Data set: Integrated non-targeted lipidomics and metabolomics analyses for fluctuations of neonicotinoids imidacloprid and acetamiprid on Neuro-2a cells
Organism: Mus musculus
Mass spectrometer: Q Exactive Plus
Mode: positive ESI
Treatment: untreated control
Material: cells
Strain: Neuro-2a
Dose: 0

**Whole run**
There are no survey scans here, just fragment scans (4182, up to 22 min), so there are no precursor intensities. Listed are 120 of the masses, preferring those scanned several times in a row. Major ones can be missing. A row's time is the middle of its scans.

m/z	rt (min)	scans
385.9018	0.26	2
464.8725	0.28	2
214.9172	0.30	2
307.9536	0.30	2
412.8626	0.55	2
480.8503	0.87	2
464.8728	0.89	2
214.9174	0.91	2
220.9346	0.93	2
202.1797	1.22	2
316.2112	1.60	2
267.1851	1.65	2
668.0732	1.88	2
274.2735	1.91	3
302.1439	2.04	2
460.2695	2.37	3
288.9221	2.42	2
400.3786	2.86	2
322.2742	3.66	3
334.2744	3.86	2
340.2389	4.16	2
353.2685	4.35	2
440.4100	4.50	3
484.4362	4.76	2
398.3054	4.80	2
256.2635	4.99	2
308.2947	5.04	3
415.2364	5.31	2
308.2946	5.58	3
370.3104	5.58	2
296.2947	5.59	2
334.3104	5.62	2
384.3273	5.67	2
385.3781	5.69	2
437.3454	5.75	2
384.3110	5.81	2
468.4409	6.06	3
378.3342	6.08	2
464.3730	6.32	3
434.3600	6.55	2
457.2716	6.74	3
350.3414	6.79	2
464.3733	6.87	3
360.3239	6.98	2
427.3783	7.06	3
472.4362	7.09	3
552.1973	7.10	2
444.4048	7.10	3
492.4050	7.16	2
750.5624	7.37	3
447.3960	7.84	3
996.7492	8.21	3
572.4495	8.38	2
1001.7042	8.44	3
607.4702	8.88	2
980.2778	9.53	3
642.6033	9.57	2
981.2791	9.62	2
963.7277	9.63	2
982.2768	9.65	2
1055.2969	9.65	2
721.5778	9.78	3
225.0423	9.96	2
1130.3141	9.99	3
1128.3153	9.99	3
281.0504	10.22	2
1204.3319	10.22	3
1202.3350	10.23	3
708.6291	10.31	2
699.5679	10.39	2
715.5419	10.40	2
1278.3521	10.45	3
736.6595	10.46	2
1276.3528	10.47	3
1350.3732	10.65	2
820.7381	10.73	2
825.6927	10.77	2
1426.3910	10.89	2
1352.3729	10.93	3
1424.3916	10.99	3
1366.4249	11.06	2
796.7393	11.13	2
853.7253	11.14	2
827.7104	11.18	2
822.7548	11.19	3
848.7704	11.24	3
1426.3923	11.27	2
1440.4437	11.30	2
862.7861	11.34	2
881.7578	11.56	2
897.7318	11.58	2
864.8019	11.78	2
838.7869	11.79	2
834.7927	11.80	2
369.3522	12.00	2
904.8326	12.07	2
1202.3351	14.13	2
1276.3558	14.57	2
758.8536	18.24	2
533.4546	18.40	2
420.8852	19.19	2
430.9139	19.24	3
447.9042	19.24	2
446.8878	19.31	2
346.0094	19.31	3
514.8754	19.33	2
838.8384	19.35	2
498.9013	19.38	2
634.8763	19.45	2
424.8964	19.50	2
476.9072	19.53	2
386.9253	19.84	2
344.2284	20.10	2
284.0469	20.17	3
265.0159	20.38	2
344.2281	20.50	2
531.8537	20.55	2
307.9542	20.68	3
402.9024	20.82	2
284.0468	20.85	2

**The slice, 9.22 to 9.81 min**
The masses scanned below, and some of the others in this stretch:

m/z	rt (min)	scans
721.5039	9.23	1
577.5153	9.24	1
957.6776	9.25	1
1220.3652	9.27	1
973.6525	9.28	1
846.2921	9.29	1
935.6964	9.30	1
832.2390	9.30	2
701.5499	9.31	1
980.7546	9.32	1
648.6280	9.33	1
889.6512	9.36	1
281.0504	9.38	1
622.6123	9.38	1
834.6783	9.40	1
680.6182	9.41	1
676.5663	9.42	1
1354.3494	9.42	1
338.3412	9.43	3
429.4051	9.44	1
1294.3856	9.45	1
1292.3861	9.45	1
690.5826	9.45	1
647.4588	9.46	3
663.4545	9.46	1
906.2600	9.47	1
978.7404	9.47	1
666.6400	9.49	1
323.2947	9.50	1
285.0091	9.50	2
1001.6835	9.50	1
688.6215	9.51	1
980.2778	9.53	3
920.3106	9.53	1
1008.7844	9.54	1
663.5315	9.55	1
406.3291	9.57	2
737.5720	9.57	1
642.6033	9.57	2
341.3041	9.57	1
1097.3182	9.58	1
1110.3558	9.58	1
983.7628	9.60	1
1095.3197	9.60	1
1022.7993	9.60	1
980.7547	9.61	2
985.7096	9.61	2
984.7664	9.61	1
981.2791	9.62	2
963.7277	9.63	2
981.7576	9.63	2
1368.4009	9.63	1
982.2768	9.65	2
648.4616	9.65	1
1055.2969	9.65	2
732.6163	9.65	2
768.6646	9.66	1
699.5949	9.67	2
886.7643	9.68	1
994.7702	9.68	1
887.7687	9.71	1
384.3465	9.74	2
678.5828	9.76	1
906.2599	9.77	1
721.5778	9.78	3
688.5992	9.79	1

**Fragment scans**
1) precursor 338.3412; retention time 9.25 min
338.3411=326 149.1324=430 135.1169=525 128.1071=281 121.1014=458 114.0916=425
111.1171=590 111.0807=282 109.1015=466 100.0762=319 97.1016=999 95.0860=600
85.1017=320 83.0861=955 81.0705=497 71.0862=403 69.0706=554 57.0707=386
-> FA 22:1 amide, C22H43NO, [M+H]+ (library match).
Annotated peaks:
338.3411 C22H44NO+ precursor
149.1324 C11H17+
135.1169 C10H15+
128.1071 C7H14NO+
121.1014 C9H13+
114.0916 C6H12NO+
111.1171 C8H15+
111.0807 C7H11O+
109.1015 C8H13+
100.0762 C5H10NO+
97.1016 C7H13+
95.0860 C7H11+
85.1017 C6H13+
83.0861 C6H11+
81.0705 C6H9+
71.0862 C5H11+
69.0706 C5H9+
57.0707 C4H9+

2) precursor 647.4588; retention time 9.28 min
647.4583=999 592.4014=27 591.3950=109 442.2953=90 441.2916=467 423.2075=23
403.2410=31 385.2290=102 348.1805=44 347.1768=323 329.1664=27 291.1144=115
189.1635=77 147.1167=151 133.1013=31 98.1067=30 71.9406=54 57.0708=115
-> Tentatively Irgafos 168, CC(C)(C)c1ccc(OP(Oc2ccc(C(C)(C)C)cc2C(C)(C)C)Oc2ccc(C(C)(C)C)cc2C(C)(C)C)c(C(C)(C)C)c1 (C42H63O3P, [M+H]+). Estimated probability 0.52.
Annotated peaks:
647.4583 C42H64O3P+ precursor
403.2410 C24H36O3P+
347.1768 C20H28O3P+
291.1144 C16H20O3P+
189.1635 C14H21+
147.1167 C11H15+
133.1013 C10H13+
57.0708 C4H9+
Candidates for C42H63O3P [M+H]+, with the chance of each:
Irgafos 168, CC(C)(C)c1ccc(OP(Oc2ccc(C(C)(C)C)cc2C(C)(C)C)Oc2ccc(C(C)(C)C)cc2C(C)(C)C)c(C(C)(C)C)c1 (0.52)
tris(3,5-ditert-butylphenyl) phosphite, CC(C)(C)c1cc(OP(Oc2cc(C(C)(C)C)cc(C(C)(C)C)c2)Oc2cc(C(C)(C)C)cc(C(C)(C)C)c2)cc(C(C)(C)C)c1 (0.04)
other (0.44)

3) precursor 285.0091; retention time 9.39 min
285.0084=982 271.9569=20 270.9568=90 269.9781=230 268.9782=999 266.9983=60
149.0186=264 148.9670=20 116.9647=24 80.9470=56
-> Not annotated.

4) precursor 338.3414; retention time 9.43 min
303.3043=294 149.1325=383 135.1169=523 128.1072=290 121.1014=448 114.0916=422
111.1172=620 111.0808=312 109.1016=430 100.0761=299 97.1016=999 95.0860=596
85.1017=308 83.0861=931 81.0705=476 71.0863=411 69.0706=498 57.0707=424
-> Composition C22H44NO+; not identified further. Estimated probability 0.99.
Annotated peaks:
303.3043 C22H39+
149.1325 C11H17+
135.1169 C10H15+
128.1072 C7H14NO+
121.1014 C9H13+
114.0916 C6H12NO+
111.1172 C8H15+
111.0808 C7H11O+
109.1016 C8H13+
100.0761 C5H10NO+
97.1016 C7H13+
95.0860 C7H11+
85.1017 C6H13+
83.0861 C6H11+
81.0705 C6H9+
71.0863 C5H11+
69.0706 C5H9+
57.0707 C4H9+

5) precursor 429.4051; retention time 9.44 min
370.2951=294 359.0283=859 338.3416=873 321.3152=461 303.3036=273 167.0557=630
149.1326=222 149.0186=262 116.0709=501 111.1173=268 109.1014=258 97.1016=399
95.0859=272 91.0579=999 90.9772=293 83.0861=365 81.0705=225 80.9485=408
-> Fragments with one fitting formula: 149.1326 C11H17+, 116.0709 C5H10NO2+, 111.1173 C8H15+, 109.1014 C8H13+, 97.1016 C7H13+, 95.0859 C7H11+, 83.0861 C6H11+, 81.0705 C6H9+.

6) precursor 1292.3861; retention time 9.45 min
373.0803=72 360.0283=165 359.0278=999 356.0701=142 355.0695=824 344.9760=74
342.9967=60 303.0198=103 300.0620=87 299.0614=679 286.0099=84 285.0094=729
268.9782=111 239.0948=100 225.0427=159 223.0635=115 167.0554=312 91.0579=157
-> Reads as siloxane background ion. Estimated probability 0.95.

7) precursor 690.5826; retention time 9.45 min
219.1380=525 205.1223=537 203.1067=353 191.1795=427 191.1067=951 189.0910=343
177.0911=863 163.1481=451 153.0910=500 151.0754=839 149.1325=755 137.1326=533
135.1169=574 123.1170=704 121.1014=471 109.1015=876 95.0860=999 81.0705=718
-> Ranked ion formulas (unconfirmed): C46H76NO3+ 0.65. Top candidate: [M+NH4]+ of C46H72O3. If C46H76NO3+: fragments: 219.1380 C14H19O2+, 205.1223 C13H17O2+, 203.1067 C13H15O2+, 191.1795 C14H23+, 191.1067 C12H15O2+, 189.0910 C12H13O2+, 177.0911 C11H13O2+, 163.1481 C12H19+, 153.0910 C9H13O2+, 151.0754 C9H11O2+, 149.1325 C11H17+, 137.1326 C10H17+, 135.1169 C10H15+, 121.1014 C9H13+, 109.1015 C8H13+, 95.0860 C7H11+, 81.0705 C6H9+.

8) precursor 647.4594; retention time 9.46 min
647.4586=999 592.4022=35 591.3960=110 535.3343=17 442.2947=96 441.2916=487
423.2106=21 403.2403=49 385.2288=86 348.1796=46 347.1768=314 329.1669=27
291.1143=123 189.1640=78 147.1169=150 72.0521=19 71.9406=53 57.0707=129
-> Tentatively Irgafos 168, CC(C)(C)c1ccc(OP(Oc2ccc(C(C)(C)C)cc2C(C)(C)C)Oc2ccc(C(C)(C)C)cc2C(C)(C)C)c(C(C)(C)C)c1 (C42H63O3P, [M+H]+). Estimated probability 0.60.
Annotated peaks:
647.4586 C42H64O3P+ precursor
591.3960 C38H56O3P+
423.2106 C26H32O3P+
403.2403 C24H36O3P+
347.1768 C20H28O3P+
291.1143 C16H20O3P+
189.1640 C14H21+
147.1169 C11H15+
57.0707 C4H9+
Candidates for C42H63O3P [M+H]+, with the chance of each:
Irgafos 168, CC(C)(C)c1ccc(OP(Oc2ccc(C(C)(C)C)cc2C(C)(C)C)Oc2ccc(C(C)(C)C)cc2C(C)(C)C)c(C(C)(C)C)c1 (0.60)
tris(3,5-ditert-butylphenyl) phosphite, CC(C)(C)c1cc(OP(Oc2cc(C(C)(C)C)cc(C(C)(C)C)c2)Oc2cc(C(C)(C)C)cc(C(C)(C)C)c2)cc(C(C)(C)C)c1 (0.07)
other (0.33)

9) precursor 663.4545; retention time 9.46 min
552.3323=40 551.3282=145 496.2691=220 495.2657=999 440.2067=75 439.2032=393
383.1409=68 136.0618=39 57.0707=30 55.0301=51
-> [M+H]+ of C42H63O4P, probably Tris(2,4-di-tert-butylphenyl)phosphate, CC(C)(C)c1ccc(OP(=O)(Oc2ccc(C(C)(C)C)cc2C(C)(C)C)Oc2ccc(C(C)(C)C)cc2C(C)(C)C)c(C(C)(C)C)c1. Estimated probability 0.81. Class: Organic phosphoric acids and derivatives.
Annotated peaks:
551.3282 C34H48O4P+
495.2657 C30H40O4P+
439.2032 C26H32O4P+
383.1409 C22H24O4P+
Candidates for C42H63O4P [M+H]+, with the chance of each:
Tris(2,4-di-tert-butylphenyl)phosphate, CC(C)(C)c1ccc(OP(=O)(Oc2ccc(C(C)(C)C)cc2C(C)(C)C)Oc2ccc(C(C)(C)C)cc2C(C)(C)C)c(C(C)(C)C)c1 (0.81)
other (0.19)

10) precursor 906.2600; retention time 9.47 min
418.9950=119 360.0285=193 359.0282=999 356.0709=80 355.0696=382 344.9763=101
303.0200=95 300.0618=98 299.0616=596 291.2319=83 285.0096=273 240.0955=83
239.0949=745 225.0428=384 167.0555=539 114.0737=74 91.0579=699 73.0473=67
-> Reads as siloxane background ion. Estimated probability 0.95.

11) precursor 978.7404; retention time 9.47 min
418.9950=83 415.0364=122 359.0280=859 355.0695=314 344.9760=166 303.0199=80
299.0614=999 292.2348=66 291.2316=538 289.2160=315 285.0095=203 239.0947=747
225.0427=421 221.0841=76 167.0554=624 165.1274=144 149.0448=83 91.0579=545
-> Reads as siloxane background ion. Estimated probability 0.95.

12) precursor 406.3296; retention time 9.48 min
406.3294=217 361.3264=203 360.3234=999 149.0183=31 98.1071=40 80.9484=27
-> Likely formula C23H45NO3 ([M+Na]+, ion C23H45NNaO3+). Another ion of the same compound would help confirm this. Estimated probability 0.79.
Annotated peaks:
406.3294 C23H45NNaO3+ precursor
360.3234 C22H43NNaO+

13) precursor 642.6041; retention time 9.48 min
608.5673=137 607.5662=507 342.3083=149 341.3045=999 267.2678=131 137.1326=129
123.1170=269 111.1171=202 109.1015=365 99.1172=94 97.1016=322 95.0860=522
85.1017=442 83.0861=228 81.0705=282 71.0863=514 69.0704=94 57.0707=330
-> [M+NH4]+ of DG 18:0_18:0, C39H76O5 (rule-based lipid annotation).
Annotated peaks:
607.5662 C39H75O4+
137.1326 C10H17+
111.1171 C8H15+
109.1015 C8H13+
99.1172 C7H15+
97.1016 C7H13+
95.0860 C7H11+
85.1017 C6H13+
83.0861 C6H11+
81.0705 C6H9+
71.0863 C5H11+
69.0704 C5H9+
57.0707 C4H9+

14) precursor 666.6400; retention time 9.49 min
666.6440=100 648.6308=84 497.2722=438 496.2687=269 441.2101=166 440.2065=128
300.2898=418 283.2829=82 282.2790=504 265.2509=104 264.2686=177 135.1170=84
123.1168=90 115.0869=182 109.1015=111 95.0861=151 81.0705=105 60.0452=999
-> Likely the lipid Cer 42:1;O3 (C42H83NO4, [M+H]+). Estimated probability 0.86.
Annotated peaks:
666.6440 C42H84NO4+ precursor
648.6308 C42H82NO3+
300.2898 C18H38NO2+
282.2790 C18H36NO+
264.2686 C18H34N+
135.1170 C10H15+
109.1015 C8H13+
95.0861 C7H11+
81.0705 C6H9+
60.0452 C2H6NO+

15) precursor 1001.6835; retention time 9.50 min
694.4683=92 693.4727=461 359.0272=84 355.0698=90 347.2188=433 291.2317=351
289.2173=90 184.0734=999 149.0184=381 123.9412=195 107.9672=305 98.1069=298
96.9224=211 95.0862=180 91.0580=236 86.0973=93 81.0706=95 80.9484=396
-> Fragments with one fitting formula: 95.0862 C7H11+, 86.0973 C5H12N+, 81.0706 C6H9+.

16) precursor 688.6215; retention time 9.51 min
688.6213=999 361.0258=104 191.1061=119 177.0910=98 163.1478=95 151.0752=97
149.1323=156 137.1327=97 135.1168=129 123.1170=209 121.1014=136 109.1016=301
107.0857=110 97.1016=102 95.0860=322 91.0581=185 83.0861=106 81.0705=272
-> Elutes with scan 14, and together they fit one molecule, C42H83NO4, as [M+H]+ there and [M+Na]+ here. Likely the lipid Cer 42:1;O3 (C42H83NO4, [M+Na]+). Another ion of the same compound would help confirm this. Estimated probability 0.84.
Annotated peaks:
688.6213 C42H83NNaO4+ precursor
177.0910 C11H13O2+
163.1478 C12H19+
151.0752 C9H11O2+
149.1323 C11H17+
137.1327 C10H17+
135.1168 C10H15+
121.1014 C9H13+
109.1016 C8H13+
107.0857 C8H11+
97.1016 C7H13+
95.0860 C7H11+
83.0861 C6H11+
81.0705 C6H9+

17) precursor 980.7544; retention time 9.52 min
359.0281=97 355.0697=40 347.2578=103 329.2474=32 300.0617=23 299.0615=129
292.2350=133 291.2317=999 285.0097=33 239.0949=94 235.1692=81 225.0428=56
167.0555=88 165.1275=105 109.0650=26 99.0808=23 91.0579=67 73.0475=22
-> Reads as siloxane background ion. A better scan would help confirm this. Estimated probability 0.93.

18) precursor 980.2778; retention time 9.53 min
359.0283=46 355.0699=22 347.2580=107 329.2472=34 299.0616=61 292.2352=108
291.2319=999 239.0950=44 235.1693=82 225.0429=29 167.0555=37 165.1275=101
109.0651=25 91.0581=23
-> Reads as siloxane background ion. A better scan would help confirm this. Estimated probability 0.93.

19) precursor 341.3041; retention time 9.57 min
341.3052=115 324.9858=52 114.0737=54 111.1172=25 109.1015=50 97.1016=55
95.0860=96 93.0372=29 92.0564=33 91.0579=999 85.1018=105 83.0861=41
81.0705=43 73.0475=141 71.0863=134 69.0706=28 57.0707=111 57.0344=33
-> Composition C21H41O3+; not identified further. Some main peaks are unassigned, so the spectrum may be mixed.

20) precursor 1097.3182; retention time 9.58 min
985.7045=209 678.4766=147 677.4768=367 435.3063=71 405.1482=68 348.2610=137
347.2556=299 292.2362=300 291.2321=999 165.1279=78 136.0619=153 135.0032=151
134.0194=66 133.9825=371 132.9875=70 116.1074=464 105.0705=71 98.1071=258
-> Fragments with one fitting formula: 165.1279 C11H17O+, 116.1074 C6H14NO+, 105.0705 C8H9+.

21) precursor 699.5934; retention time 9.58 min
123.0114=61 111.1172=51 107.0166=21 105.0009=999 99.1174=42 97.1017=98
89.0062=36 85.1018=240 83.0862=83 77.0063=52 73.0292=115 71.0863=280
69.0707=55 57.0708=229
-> Ion formula probably C42H83O5S+. Estimated probability 0.89.
Annotated peaks:
123.0114 C3H7O3S+
111.1172 C8H15+
105.0009 C3H5O2S+
99.1174 C7H15+
97.1017 C7H13+
85.1018 C6H13+
83.0862 C6H11+
77.0063 C2H5OS+
73.0292 C3H5O2+
71.0863 C5H11+
69.0707 C5H9+
57.0708 C4H9+

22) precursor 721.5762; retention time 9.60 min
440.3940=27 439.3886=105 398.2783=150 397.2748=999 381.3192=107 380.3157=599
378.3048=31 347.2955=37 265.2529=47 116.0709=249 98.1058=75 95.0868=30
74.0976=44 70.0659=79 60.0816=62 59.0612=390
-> Ion formula probably C42H82NaO5S+. Another ion of the same compound would help confirm this.

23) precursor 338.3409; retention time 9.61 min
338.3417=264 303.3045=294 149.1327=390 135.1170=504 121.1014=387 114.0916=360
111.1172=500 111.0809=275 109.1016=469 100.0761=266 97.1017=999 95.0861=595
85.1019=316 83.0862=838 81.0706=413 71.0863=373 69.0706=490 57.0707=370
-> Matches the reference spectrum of FA 22:1 amide: C22H43NO, ion [M+H]+. Double-bond position and branching are not determined.
Annotated peaks:
338.3417 C22H44NO+ precursor
303.3045 C22H39+
149.1327 C11H17+
135.1170 C10H15+
121.1014 C9H13+
114.0916 C6H12NO+
111.1172 C8H15+
111.0809 C7H11O+
109.1016 C8H13+
100.0761 C5H10NO+
97.1017 C7H13+
95.0861 C7H11+
85.1019 C6H13+
83.0862 C6H11+
81.0706 C6H9+
71.0863 C5H11+
69.0706 C5H9+
57.0707 C4H9+

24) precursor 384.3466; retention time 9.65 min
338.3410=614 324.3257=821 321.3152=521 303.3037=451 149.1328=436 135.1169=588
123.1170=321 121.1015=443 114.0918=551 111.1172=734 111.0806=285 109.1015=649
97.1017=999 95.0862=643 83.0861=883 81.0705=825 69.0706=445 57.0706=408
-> Likely formula C23H45NO3 ([M+H]+, ion C23H46NO3+). Estimated probability 0.95.
Annotated peaks:
324.3257 C21H42NO+
321.3152 C22H41O+
149.1328 C11H17+
135.1169 C10H15+
121.1015 C9H13+
114.0918 C6H12NO+
111.1172 C8H15+
111.0806 C7H11O+
109.1015 C8H13+
97.1017 C7H13+
95.0862 C7H11+
83.0861 C6H11+
81.0705 C6H9+
69.0706 C5H9+
57.0706 C4H9+

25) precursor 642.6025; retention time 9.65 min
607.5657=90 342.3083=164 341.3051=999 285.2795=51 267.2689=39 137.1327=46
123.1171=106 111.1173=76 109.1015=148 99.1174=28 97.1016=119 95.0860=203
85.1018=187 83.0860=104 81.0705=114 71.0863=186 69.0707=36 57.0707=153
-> Fragments are those of a diacylglycerol. Mass fits DG 18:0_18:0, C39H76O5, as [M+NH4]+.
Annotated peaks:
607.5657 C39H75O4+
341.3051 C21H41O3+
285.2795 C18H37O2+
137.1327 C10H17+
111.1173 C8H15+
109.1015 C8H13+
97.1016 C7H13+
95.0860 C7H11+
85.1018 C6H13+
83.0860 C6H11+
81.0705 C6H9+
71.0863 C5H11+
57.0707 C4H9+

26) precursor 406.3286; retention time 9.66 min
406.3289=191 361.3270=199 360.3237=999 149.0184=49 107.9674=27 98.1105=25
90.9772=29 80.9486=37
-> Composition C23H45NNaO3+; not identified further. Another ion of the same compound would help confirm this. Estimated probability 0.97.
Annotated peaks:
406.3289 C23H45NNaO3+ precursor
360.3237 C22H43NNaO+

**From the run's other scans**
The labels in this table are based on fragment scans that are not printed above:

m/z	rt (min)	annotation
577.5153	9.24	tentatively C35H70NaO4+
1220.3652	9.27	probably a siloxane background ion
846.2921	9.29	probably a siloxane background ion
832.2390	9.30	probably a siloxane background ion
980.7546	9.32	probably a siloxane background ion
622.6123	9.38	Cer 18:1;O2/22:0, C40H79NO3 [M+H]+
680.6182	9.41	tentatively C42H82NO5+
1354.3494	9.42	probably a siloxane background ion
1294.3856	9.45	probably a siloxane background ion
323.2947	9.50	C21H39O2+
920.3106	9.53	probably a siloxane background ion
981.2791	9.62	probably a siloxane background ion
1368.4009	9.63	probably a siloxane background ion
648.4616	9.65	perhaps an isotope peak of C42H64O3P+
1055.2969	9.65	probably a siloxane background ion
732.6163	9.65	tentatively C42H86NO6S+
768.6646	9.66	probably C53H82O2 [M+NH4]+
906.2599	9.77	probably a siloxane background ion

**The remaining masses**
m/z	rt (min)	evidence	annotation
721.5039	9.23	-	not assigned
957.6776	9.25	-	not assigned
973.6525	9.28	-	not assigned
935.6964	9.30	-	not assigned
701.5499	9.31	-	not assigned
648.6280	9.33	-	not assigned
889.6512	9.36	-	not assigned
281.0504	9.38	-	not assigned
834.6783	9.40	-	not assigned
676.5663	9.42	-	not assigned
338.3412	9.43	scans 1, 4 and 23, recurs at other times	putatively FA 22:1 amide, C22H43NO [M+H]+, usually a lab contaminant (perhaps background, or a peak's tail)
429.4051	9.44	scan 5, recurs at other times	not assigned (perhaps background, or a peak's tail)
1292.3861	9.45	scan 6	probably a siloxane background ion
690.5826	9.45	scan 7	not assigned
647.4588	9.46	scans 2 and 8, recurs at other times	tentatively Irgafos 168, C42H63O3P [M+H]+, usually a lab contaminant (perhaps background, or a peak's tail)
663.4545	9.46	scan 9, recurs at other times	likely Tris(2,4-di-tert-butylphenyl)phosphate, C42H63O4P [M+H]+, usually a lab contaminant (perhaps background, or a peak's tail)
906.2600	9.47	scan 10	probably a siloxane background ion
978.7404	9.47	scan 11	probably a siloxane background ion
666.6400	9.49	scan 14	likely Cer 42:1;O3, C42H83NO4 [M+H]+
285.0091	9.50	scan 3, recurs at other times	not assigned (perhaps background, or a peak's tail)
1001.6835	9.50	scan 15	not assigned
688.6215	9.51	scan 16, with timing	probably [M+Na]+ of the molecule that gives 666.6400 (likely Cer 42:1;O3)
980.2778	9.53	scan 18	probably a siloxane background ion
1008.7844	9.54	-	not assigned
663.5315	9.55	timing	probably [M+K]+ of the molecule that gives 642.6033 (DG 18:0_18:0)
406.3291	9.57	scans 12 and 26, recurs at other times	probably C23H45NO3 [M+Na]+ (perhaps background, or a peak's tail)
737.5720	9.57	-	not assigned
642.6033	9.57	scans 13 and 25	DG 18:0_18:0, C39H76O5 [M+NH4]+
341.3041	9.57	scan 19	probably C21H41O3+ (the spectrum may be mixed)
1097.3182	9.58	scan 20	not assigned
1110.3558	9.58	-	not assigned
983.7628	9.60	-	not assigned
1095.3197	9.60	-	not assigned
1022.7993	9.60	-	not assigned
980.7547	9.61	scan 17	probably a siloxane background ion
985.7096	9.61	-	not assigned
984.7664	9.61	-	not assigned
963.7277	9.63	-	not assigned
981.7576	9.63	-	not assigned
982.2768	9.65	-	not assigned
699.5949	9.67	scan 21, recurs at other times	tentatively C42H83O5S+ (perhaps background, or a peak's tail)
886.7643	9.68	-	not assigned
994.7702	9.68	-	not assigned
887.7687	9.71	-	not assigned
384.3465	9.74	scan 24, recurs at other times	probably C23H45NO3 [M+H]+ (perhaps background, or a peak's tail)
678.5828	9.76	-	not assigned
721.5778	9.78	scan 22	tentatively C42H82NaO5S+
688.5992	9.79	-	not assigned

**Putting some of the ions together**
- At 9.49 min, 2 masses probably come from one molecule, likely Cer 42:1;O3 (C42H83NO4): 666.6400 [M+H]+ and 688.6215 [M+Na]+.
- At 9.57 min, 2 masses probably come from one molecule, DG 18:0_18:0 (C39H76O5): 642.6033 [M+NH4]+ and 663.5315 [M+K]+.